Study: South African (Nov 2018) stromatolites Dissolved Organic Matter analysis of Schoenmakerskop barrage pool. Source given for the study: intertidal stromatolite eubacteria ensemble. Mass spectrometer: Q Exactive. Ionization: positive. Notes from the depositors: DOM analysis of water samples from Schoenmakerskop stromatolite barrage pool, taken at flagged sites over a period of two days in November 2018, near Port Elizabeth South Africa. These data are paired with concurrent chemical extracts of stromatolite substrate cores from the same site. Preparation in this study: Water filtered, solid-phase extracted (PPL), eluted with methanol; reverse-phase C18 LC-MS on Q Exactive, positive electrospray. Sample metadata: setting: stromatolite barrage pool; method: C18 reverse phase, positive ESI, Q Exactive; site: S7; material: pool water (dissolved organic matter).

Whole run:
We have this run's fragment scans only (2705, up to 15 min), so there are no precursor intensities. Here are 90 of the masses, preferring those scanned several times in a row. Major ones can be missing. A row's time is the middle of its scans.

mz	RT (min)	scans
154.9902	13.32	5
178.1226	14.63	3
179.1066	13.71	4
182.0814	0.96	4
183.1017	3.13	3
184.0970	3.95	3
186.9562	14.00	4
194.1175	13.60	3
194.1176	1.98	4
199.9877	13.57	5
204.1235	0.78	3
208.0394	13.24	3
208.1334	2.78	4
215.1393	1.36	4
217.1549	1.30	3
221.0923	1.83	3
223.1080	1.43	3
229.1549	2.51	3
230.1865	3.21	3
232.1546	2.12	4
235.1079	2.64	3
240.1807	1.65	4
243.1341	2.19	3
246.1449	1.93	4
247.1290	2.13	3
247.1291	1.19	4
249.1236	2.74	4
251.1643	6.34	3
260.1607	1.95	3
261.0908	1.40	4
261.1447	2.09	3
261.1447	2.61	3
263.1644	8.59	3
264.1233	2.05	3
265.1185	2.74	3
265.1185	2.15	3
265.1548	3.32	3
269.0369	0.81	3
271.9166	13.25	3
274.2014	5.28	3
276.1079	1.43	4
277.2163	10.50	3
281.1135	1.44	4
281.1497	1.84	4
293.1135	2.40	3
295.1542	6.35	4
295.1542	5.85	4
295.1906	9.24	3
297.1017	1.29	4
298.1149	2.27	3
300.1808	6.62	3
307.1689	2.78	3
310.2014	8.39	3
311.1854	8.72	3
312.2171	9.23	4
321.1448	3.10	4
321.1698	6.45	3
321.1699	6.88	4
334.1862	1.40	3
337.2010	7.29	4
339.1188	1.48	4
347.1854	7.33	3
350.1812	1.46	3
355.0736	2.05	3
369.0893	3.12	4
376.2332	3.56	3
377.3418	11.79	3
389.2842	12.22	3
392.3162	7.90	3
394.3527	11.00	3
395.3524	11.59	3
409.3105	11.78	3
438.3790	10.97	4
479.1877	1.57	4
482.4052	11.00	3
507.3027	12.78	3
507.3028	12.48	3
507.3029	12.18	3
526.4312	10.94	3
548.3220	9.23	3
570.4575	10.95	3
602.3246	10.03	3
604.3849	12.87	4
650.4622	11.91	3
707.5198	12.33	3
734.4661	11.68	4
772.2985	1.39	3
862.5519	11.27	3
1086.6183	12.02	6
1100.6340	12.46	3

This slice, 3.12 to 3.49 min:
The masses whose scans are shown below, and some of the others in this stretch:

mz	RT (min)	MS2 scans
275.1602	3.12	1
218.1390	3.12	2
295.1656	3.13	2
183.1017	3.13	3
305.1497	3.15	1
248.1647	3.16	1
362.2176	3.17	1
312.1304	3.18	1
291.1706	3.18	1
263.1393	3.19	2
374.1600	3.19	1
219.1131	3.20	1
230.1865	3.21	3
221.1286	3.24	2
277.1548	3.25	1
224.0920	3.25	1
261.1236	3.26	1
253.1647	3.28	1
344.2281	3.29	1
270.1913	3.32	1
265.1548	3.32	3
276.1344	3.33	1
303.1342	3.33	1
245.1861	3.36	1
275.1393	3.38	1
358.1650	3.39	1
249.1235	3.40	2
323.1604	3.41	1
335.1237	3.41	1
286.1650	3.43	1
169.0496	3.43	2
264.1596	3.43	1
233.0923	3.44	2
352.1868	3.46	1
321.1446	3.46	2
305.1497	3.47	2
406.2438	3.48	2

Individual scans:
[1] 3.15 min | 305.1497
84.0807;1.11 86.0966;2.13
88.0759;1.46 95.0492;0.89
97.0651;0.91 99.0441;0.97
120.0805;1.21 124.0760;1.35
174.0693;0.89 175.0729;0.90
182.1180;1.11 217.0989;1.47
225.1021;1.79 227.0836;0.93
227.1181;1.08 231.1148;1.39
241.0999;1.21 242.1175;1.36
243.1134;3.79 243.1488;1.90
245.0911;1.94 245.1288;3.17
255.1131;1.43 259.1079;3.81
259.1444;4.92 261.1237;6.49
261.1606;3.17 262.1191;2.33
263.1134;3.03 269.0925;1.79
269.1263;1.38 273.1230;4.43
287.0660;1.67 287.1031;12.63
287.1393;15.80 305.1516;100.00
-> Losses from the precursor: H2O to 287.1393, CH4O to 273.1230, CH2O2 to 259.1444, C2H6O to 259.1079. Small ions: 124.0760 C7H10NO+, 120.0805 C8H10N+, 99.0441 C5H7O2+, 97.0651 C6H9O+, 95.0492 C6H7O+, 88.0759 C4H10NO+, 86.0966 C5H12N+, 84.0807 C5H10N+.

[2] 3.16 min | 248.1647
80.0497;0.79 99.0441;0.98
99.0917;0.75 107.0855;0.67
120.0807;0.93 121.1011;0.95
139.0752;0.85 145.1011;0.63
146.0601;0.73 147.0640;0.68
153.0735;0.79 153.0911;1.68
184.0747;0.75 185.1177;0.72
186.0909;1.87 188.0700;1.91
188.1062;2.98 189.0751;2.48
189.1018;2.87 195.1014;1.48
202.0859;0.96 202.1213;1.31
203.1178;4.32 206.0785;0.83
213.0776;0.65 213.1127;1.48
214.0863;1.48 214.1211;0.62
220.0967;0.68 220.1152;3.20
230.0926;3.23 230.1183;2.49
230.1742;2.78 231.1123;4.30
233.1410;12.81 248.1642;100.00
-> Tentative composition C15H22NO2+.

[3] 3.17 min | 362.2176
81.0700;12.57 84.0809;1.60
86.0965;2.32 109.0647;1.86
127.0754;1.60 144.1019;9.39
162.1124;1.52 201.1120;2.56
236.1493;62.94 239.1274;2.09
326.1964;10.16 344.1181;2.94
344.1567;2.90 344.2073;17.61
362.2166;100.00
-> Formula only (level 4): C17H31NO7, [M+H]+.
Assigned peaks:
  m/z 362.2166 C17H32NO7+ (precursor)
  m/z 344.2073 C17H30NO6+ (loss of H2O)
  m/z 326.1964 C17H28NO5+ (loss of 2 H2O)
  m/z 236.1493 C10H22NO5+
  m/z 201.1120 C10H17O4+
  m/z 144.1019 C7H14NO2+
  m/z 81.0700 C6H9+

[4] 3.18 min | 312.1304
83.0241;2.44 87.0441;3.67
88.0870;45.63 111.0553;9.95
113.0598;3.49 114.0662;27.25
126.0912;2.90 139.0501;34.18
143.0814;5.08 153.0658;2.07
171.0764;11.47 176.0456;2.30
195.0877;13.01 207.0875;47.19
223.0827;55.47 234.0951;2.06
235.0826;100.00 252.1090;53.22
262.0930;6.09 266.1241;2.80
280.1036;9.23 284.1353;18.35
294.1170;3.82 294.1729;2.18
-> Likely formula C12H17N5O5 ([M+H]+, ion C12H18N5O5+). (p = 0.87).
Assigned peaks:
  m/z 284.1353 C11H18N5O4+ (loss of CO)
  m/z 280.1036 C11H14N5O4+ (loss of CH4O)
  m/z 262.0930 C11H12N5O3+
  m/z 252.1090 C10H14N5O3+ (loss of C2H4O2)
  m/z 235.0826 C10H11N4O3+ (loss of C2H7NO2)
  m/z 223.0827 C9H11N4O3+ (loss of C3H7NO2)
  m/z 207.0875 C9H11N4O2+
  m/z 195.0877 C8H11N4O2+
  m/z 171.0764 C7H11N2O3+
  m/z 143.0814 C6H11N2O2+
  m/z 139.0501 C6H7N2O2+
  m/z 114.0662 C4H8N3O+
  m/z 111.0553 C5H7N2O+
  m/z 88.0870 C3H10N3+

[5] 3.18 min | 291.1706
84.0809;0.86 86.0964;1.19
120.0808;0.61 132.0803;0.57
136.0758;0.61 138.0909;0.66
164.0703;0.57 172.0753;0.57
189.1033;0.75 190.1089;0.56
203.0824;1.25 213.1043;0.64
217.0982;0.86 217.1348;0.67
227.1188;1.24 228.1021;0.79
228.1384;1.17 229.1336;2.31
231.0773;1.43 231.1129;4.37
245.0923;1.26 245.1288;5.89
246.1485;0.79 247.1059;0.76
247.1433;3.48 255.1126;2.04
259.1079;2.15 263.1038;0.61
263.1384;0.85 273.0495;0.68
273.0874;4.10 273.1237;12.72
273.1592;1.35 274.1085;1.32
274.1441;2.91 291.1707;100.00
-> Tentative composition C16H23N2O3+. This spectrum alone may not be enough to confirm it.

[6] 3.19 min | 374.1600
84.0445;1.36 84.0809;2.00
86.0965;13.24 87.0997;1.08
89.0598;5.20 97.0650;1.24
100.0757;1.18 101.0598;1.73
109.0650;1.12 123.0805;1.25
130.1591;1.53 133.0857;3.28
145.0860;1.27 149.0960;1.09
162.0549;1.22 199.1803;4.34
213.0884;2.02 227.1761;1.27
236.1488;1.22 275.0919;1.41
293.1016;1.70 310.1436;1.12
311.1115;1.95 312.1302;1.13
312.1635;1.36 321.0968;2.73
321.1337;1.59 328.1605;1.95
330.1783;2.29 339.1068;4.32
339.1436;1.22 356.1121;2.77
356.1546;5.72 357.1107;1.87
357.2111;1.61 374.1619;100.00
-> Small ions: 149.0960 C10H13O+, 130.1591 C8H20N+, 109.0650 C7H9O+, 101.0598 C5H9O2+, 100.0757 C5H10NO+, 97.0650 C6H9O+, 89.0598 C4H9O2+, 86.0965 C5H12N+, 84.0809 C5H10N+, 84.0445 C4H6NO+. Often a marker: 89.0598 (polyethylene glycol unit), 86.0965 (leucine or isoleucine immonium), 84.0809 (lysine or pipecolate immonium); isomers are possible.

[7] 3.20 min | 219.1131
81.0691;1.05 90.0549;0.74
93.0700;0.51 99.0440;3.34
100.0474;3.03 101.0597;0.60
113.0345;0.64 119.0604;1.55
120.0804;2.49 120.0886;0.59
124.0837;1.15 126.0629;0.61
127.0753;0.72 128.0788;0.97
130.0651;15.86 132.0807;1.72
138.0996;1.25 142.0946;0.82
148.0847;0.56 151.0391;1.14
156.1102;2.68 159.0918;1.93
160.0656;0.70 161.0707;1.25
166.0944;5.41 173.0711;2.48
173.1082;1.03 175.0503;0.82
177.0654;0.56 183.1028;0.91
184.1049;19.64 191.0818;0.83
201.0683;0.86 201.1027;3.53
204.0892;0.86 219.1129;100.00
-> Likely formula C12H14N2O2 ([M+H]+, ion C12H15N2O2+).

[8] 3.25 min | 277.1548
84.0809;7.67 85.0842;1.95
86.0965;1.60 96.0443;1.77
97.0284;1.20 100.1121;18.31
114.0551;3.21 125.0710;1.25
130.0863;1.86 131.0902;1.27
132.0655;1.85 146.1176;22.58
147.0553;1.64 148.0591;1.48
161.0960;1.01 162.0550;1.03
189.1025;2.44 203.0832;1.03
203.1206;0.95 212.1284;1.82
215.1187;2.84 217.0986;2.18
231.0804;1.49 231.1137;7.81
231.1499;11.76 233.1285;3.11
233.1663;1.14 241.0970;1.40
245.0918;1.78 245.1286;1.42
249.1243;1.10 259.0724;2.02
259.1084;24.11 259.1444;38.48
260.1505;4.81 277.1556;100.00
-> Ion formula C15H21N2O3+; adduct and structure open. A better scan would help confirm this. (p = 0.95).
Assigned peaks:
  m/z 277.1556 C15H21N2O3+ (precursor)
  m/z 259.1444 C15H19N2O2+ (loss of H2O)
  m/z 233.1285 C13H17N2O2+ (loss of C2H4O)
  m/z 231.1499 C14H19N2O+ (loss of CH2O2)
  m/z 231.1137 C13H15N2O2+ (loss of C2H6O)
  m/z 215.1187 C13H15N2O+ (loss of C2H6O2)
  m/z 212.1284 C11H18NO3+ (loss of C4H3N)
  m/z 189.1025 C11H13N2O+ (loss of C4H8O2)
  m/z 147.0553 C8H7N2O+
  m/z 146.1176 C7H16NO2+
  m/z 132.0655 C5H10NO3+
  m/z 130.0863 C6H12NO2+
  m/z 114.0551 C5H8NO2+
  m/z 100.1121 C6H14N+
  m/z 96.0443 C5H6NO+
  m/z 86.0965 C5H12N+
  m/z 84.0809 C5H10N+

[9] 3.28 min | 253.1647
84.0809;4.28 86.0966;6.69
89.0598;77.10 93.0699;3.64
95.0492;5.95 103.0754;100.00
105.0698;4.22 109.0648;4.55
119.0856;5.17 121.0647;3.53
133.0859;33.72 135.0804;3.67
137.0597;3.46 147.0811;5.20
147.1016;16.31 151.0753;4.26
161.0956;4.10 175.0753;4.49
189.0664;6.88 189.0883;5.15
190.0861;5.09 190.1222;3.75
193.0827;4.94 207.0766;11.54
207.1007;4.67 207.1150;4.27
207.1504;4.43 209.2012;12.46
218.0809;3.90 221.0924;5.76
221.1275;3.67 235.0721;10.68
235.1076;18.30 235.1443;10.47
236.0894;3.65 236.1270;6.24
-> Small ions: 147.1016 C7H15O3+, 103.0754 C5H11O2+, 89.0598 C4H9O2+, 86.0966 C5H12N+. Often a marker: 89.0598 (polyethylene glycol unit); isomers are possible. Candidate ion formulas, none certain: C11H25O6+ 0.43.

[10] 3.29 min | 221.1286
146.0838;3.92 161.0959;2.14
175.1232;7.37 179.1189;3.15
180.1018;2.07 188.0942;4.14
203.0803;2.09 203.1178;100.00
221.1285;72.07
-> Likely formula C12H16N2O2 ([M+H]+, ion C12H17N2O2+). (p = 0.80).
Assigned peaks:
  m/z 221.1285 C12H17N2O2+ (precursor)
  m/z 203.1178 C12H15N2O+ (loss of H2O)
  m/z 175.1232 C11H15N2+ (loss of CH2O2)

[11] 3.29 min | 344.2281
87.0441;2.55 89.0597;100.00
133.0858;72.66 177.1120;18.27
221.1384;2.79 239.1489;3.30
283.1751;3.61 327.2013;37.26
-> [M+NH4]+ of C14H30O8, probably heptaethylene glycol, OCCOCCOCCOCCOCCOCCOCCO. (p = 0.80). Class: Organooxygen compounds.
Assigned peaks:
  m/z 327.2013 C14H31O8+ (loss of NH3)
  m/z 177.1120 C8H17O4+ (piece *CCOCCOCCOCCO)
  m/z 89.0597 C4H9O2+ (piece *CCOCCO)
Chance of each structure for C14H30O8 [M+NH4]+:
  0.80 heptaethylene glycol, OCCOCCOCCOCCOCCOCCOCCO
  0.20 not listed

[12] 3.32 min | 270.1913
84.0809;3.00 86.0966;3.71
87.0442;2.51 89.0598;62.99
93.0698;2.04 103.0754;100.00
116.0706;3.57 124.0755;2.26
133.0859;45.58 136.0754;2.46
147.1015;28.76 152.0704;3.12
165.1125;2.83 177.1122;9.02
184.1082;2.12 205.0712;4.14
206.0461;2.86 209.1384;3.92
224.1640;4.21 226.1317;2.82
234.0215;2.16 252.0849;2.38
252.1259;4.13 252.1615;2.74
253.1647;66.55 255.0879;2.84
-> 2,5,8,11,14-Pentaoxahexadecan-16-ol, COCCOCCOCCOCCOCCO; C11H24O6, [M+NH4]+. No standard was run. (p = 0.94). Class: Organooxygen compounds.
Assigned peaks:
  m/z 253.1647 C11H25O6+ (loss of NH3)
  m/z 177.1122 C8H17O4+
  m/z 147.1015 C7H15O3+ (piece *CCOCCOCCOC)
  m/z 103.0754 C5H11O2+ (piece *CCOCCOC)
  m/z 89.0598 C4H9O2+
Chance of each structure for C11H24O6 [M+NH4]+:
  0.94 2,5,8,11,14-Pentaoxahexadecan-16-ol, COCCOCCOCCOCCOCCO
  0.06 not listed

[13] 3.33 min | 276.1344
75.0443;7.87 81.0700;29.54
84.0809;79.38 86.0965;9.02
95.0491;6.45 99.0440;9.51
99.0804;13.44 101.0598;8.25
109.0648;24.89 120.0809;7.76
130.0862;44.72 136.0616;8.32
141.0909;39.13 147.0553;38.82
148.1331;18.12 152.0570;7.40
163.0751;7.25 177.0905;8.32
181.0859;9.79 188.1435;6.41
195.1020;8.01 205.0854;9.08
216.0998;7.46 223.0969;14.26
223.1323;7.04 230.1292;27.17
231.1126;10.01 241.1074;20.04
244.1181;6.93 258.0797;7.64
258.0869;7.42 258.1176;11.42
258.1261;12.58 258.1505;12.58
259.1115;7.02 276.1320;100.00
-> Likely formula C14H17N3O3 ([M+H]+, ion C14H18N3O3+). (p = 0.86).
Assigned peaks:
  m/z 276.1320 C14H18N3O3+ (precursor)
  m/z 231.1126 C13H15N2O2+ (loss of CH3NO)
  m/z 230.1292 C13H16N3O+ (loss of CH2O2)
  m/z 205.0854 C12H13O3+ (loss of C2H5N3)
  m/z 195.1020 C11H15O3+ (loss of C3H3N3)
  m/z 188.1435 C13H18N+ (loss of CN2O3)
  m/z 181.0859 C10H13O3+ (loss of C4H5N3)
  m/z 177.0905 C11H13O2+ (loss of C3H5N3O)
  m/z 163.0751 C10H11O2+
  m/z 147.0553 C8H7N2O+
  m/z 141.0909 C8H13O2+
  m/z 130.0862 C6H12NO2+
  m/z 120.0809 C8H10N+
  m/z 109.0648 C7H9O+
  m/z 101.0598 C5H9O2+
  m/z 99.0804 C6H11O+
  m/z 99.0440 C5H7O2+
  m/z 95.0491 C6H7O+
  m/z 86.0965 C5H12N+
  m/z 84.0809 C5H10N+
  m/z 81.0700 C6H9+
  m/z 75.0443 C3H7O2+

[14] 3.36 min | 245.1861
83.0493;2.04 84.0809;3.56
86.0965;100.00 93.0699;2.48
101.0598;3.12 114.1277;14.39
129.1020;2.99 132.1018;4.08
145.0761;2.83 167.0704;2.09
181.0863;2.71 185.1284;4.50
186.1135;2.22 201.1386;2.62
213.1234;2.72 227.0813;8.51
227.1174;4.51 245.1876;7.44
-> Likely formula C12H24N2O3 ([M+H]+, ion C12H25N2O3+). (p = 0.93). Class: Carboxylic acids and derivatives.
Assigned peaks:
  m/z 245.1876 C12H25N2O3+ (precursor)
  m/z 185.1284 C9H17N2O2+ (loss of C3H8O)
  m/z 132.1018 C6H14NO2+
  m/z 114.1277 C7H16N+
  m/z 86.0965 C5H12N+

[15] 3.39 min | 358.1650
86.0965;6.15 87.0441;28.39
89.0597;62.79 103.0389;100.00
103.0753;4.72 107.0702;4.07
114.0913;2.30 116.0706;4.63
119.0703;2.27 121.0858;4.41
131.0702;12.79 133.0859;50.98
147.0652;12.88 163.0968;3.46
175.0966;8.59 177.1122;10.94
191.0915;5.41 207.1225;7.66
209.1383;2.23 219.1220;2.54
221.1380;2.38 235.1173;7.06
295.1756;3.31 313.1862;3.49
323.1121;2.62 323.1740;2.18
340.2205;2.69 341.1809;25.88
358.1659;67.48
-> Candidate ion formulas, none certain: C20H24NO5+ 0.80. Under C20H24NO5+: assigned product ions: 191.0915 C8H15O5+, 175.0966 C8H15O4+, 147.0652 C6H11O4+, 131.0702 C6H11O3+, 116.0706 C5H10NO2+, 107.0702 C4H11O3+, 103.0753 C5H11O2+, 103.0389 C4H7O3+, 87.0441 C4H7O2+, 86.0965 C5H12N+.

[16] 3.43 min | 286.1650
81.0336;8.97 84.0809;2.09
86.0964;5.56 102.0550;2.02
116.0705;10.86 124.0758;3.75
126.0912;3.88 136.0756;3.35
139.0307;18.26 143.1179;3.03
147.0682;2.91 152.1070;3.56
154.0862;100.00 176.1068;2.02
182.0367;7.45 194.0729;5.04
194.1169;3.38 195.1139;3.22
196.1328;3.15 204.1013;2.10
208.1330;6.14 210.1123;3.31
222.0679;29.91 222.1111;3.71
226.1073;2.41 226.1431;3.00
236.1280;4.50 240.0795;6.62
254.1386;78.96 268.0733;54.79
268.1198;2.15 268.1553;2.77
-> Likely formula C14H23NO5 ([M+H]+, ion C14H24NO5+). (p = 0.82).
Assigned peaks:
  m/z 254.1386 C13H20NO4+ (loss of CH4O)
  m/z 236.1280 C13H18NO3+
  m/z 208.1330 C12H18NO2+ (loss of C2H6O3)
  m/z 154.0862 C8H12NO2+
  m/z 116.0705 C5H10NO2+
  m/z 86.0964 C5H12N+
  m/z 81.0336 C5H5O+
Chance of each structure for C14H23NO5 [M+H]+:
  0.14 COC(=O)CCC(C)(CCC(=O)O)C1=NC(C)(C)CO1
  0.04 COC(=O)CC(=O)C1CCCN(C(=O)OC(C)(C)C)C1
  0.82 not listed

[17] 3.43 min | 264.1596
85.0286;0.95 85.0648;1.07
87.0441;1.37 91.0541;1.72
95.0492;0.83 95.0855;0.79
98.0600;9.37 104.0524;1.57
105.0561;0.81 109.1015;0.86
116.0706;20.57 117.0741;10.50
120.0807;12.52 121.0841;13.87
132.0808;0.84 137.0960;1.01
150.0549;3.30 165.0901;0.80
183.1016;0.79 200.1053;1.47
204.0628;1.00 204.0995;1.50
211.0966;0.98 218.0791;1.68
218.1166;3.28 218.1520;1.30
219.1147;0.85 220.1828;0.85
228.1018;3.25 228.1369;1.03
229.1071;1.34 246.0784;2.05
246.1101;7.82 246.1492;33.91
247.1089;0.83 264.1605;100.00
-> Likely formula C15H21NO3 ([M+H]+, ion C15H22NO3+). (p = 0.92).
Assigned peaks:
  m/z 264.1605 C15H22NO3+ (precursor)
  m/z 246.1492 C15H20NO2+ (loss of H2O)
  m/z 218.1166 C13H16NO2+ (loss of C2H6O)
  m/z 150.0549 C8H8NO2+
  m/z 120.0807 C8H10N+
  m/z 116.0706 C5H10NO2+
  m/z 98.0600 C5H8NO+
  m/z 91.0541 C7H7+
  m/z 87.0441 C4H7O2+
Chance of each structure for C15H21NO3 [M+H]+:
  0.41 Preubetain C, CN1C(CCC(=O)O)CC(O)C1Cc1ccccc1
  0.04 CC1CC(O)C2C(O)C(O)CN2C1c1ccccc1
  0.55 not listed

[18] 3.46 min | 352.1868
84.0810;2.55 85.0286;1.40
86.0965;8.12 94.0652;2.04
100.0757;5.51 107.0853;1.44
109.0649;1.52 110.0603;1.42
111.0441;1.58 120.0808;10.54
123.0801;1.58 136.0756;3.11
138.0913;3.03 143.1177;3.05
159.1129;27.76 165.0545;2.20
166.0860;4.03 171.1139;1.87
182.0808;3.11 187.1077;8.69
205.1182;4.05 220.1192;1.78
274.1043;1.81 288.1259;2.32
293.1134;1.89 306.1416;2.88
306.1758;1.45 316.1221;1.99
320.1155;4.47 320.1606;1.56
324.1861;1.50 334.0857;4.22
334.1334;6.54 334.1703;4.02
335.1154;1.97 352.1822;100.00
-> Small ions: 159.1129 C7H15N2O2+, 143.1177 C7H15N2O+, 138.0913 C8H12NO+, 136.0756 C8H10NO+, 120.0808 C8H10N+, 111.0441 C6H7O2+, 110.0603 C6H8NO+, 109.0649 C7H9O+, 107.0853 C8H11+, 100.0757 C5H10NO+, 94.0652 C6H8N+, 86.0965 C5H12N+, 85.0286 C4H5O2+, 84.0810 C5H10N+. Often a marker: 120.0808 (phenylalanine immonium), 86.0965 (leucine or isoleucine immonium); isomers are possible. Candidate ion formulas, none certain: C17H26N3O5+ 0.27.

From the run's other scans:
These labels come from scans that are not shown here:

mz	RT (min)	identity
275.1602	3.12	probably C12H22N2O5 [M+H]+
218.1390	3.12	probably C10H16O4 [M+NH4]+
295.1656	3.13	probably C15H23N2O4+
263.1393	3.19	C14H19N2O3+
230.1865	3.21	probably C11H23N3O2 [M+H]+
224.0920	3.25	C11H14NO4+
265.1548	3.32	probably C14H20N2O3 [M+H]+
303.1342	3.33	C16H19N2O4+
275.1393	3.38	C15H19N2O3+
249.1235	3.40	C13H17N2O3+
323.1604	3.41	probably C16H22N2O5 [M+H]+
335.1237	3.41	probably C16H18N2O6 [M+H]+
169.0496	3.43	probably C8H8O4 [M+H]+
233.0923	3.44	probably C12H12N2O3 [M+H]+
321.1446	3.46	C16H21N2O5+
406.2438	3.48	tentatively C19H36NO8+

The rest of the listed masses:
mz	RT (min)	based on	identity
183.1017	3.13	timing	probably [M+H-H2O]+ of the molecule that gives 218.1390 (C10H16O4)
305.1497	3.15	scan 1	unassigned
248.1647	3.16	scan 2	tentatively C15H22NO2+
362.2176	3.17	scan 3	probably C17H31NO7 [M+H]+
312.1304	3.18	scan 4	probably C12H17N5O5 [M+H]+
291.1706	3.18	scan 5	tentatively C16H23N2O3+
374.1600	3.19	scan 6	unassigned
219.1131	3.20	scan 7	probably C12H14N2O2 [M+H]+
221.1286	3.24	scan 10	probably C12H16N2O2 [M+H]+
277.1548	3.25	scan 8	probably C15H21N2O3+
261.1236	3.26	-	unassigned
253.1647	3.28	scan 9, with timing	probably [M+H]+ of the molecule that gives 270.1913 (2,5,8,11,14-Pentaoxahexadecan-16-ol), usually a lab contaminant
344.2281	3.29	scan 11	likely heptaethylene glycol, C14H30O8 [M+NH4]+, usually a lab contaminant
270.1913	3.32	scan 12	2,5,8,11,14-Pentaoxahexadecan-16-ol, C11H24O6 [M+NH4]+, usually a lab contaminant
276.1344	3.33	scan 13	probably C14H17N3O3 [M+H]+
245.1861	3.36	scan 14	probably C12H24N2O3 [M+H]+
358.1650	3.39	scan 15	unassigned
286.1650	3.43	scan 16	probably C14H23NO5 [M+H]+
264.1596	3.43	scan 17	probably C15H21NO3 [M+H]+
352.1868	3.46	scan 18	unassigned
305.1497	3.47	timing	probably [M+H-H2O]+ of the molecule that gives 323.1604 (C16H22N2O5)

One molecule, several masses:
- At 3.12 min, 2 masses probably come from one molecule, C10H16O4: 218.1390 [M+NH4]+ and 183.1017 [M+H-H2O]+.
- At 3.32 min, 2 masses probably come from one molecule, 2,5,8,11,14-Pentaoxahexadecan-16-ol (C11H24O6), usually a lab contaminant: 270.1913 [M+NH4]+ and 253.1647 [M+H]+.
- At 3.41 min, 2 masses probably come from one molecule, C16H22N2O5: 323.1604 [M+H]+ and 305.1497 [M+H-H2O]+.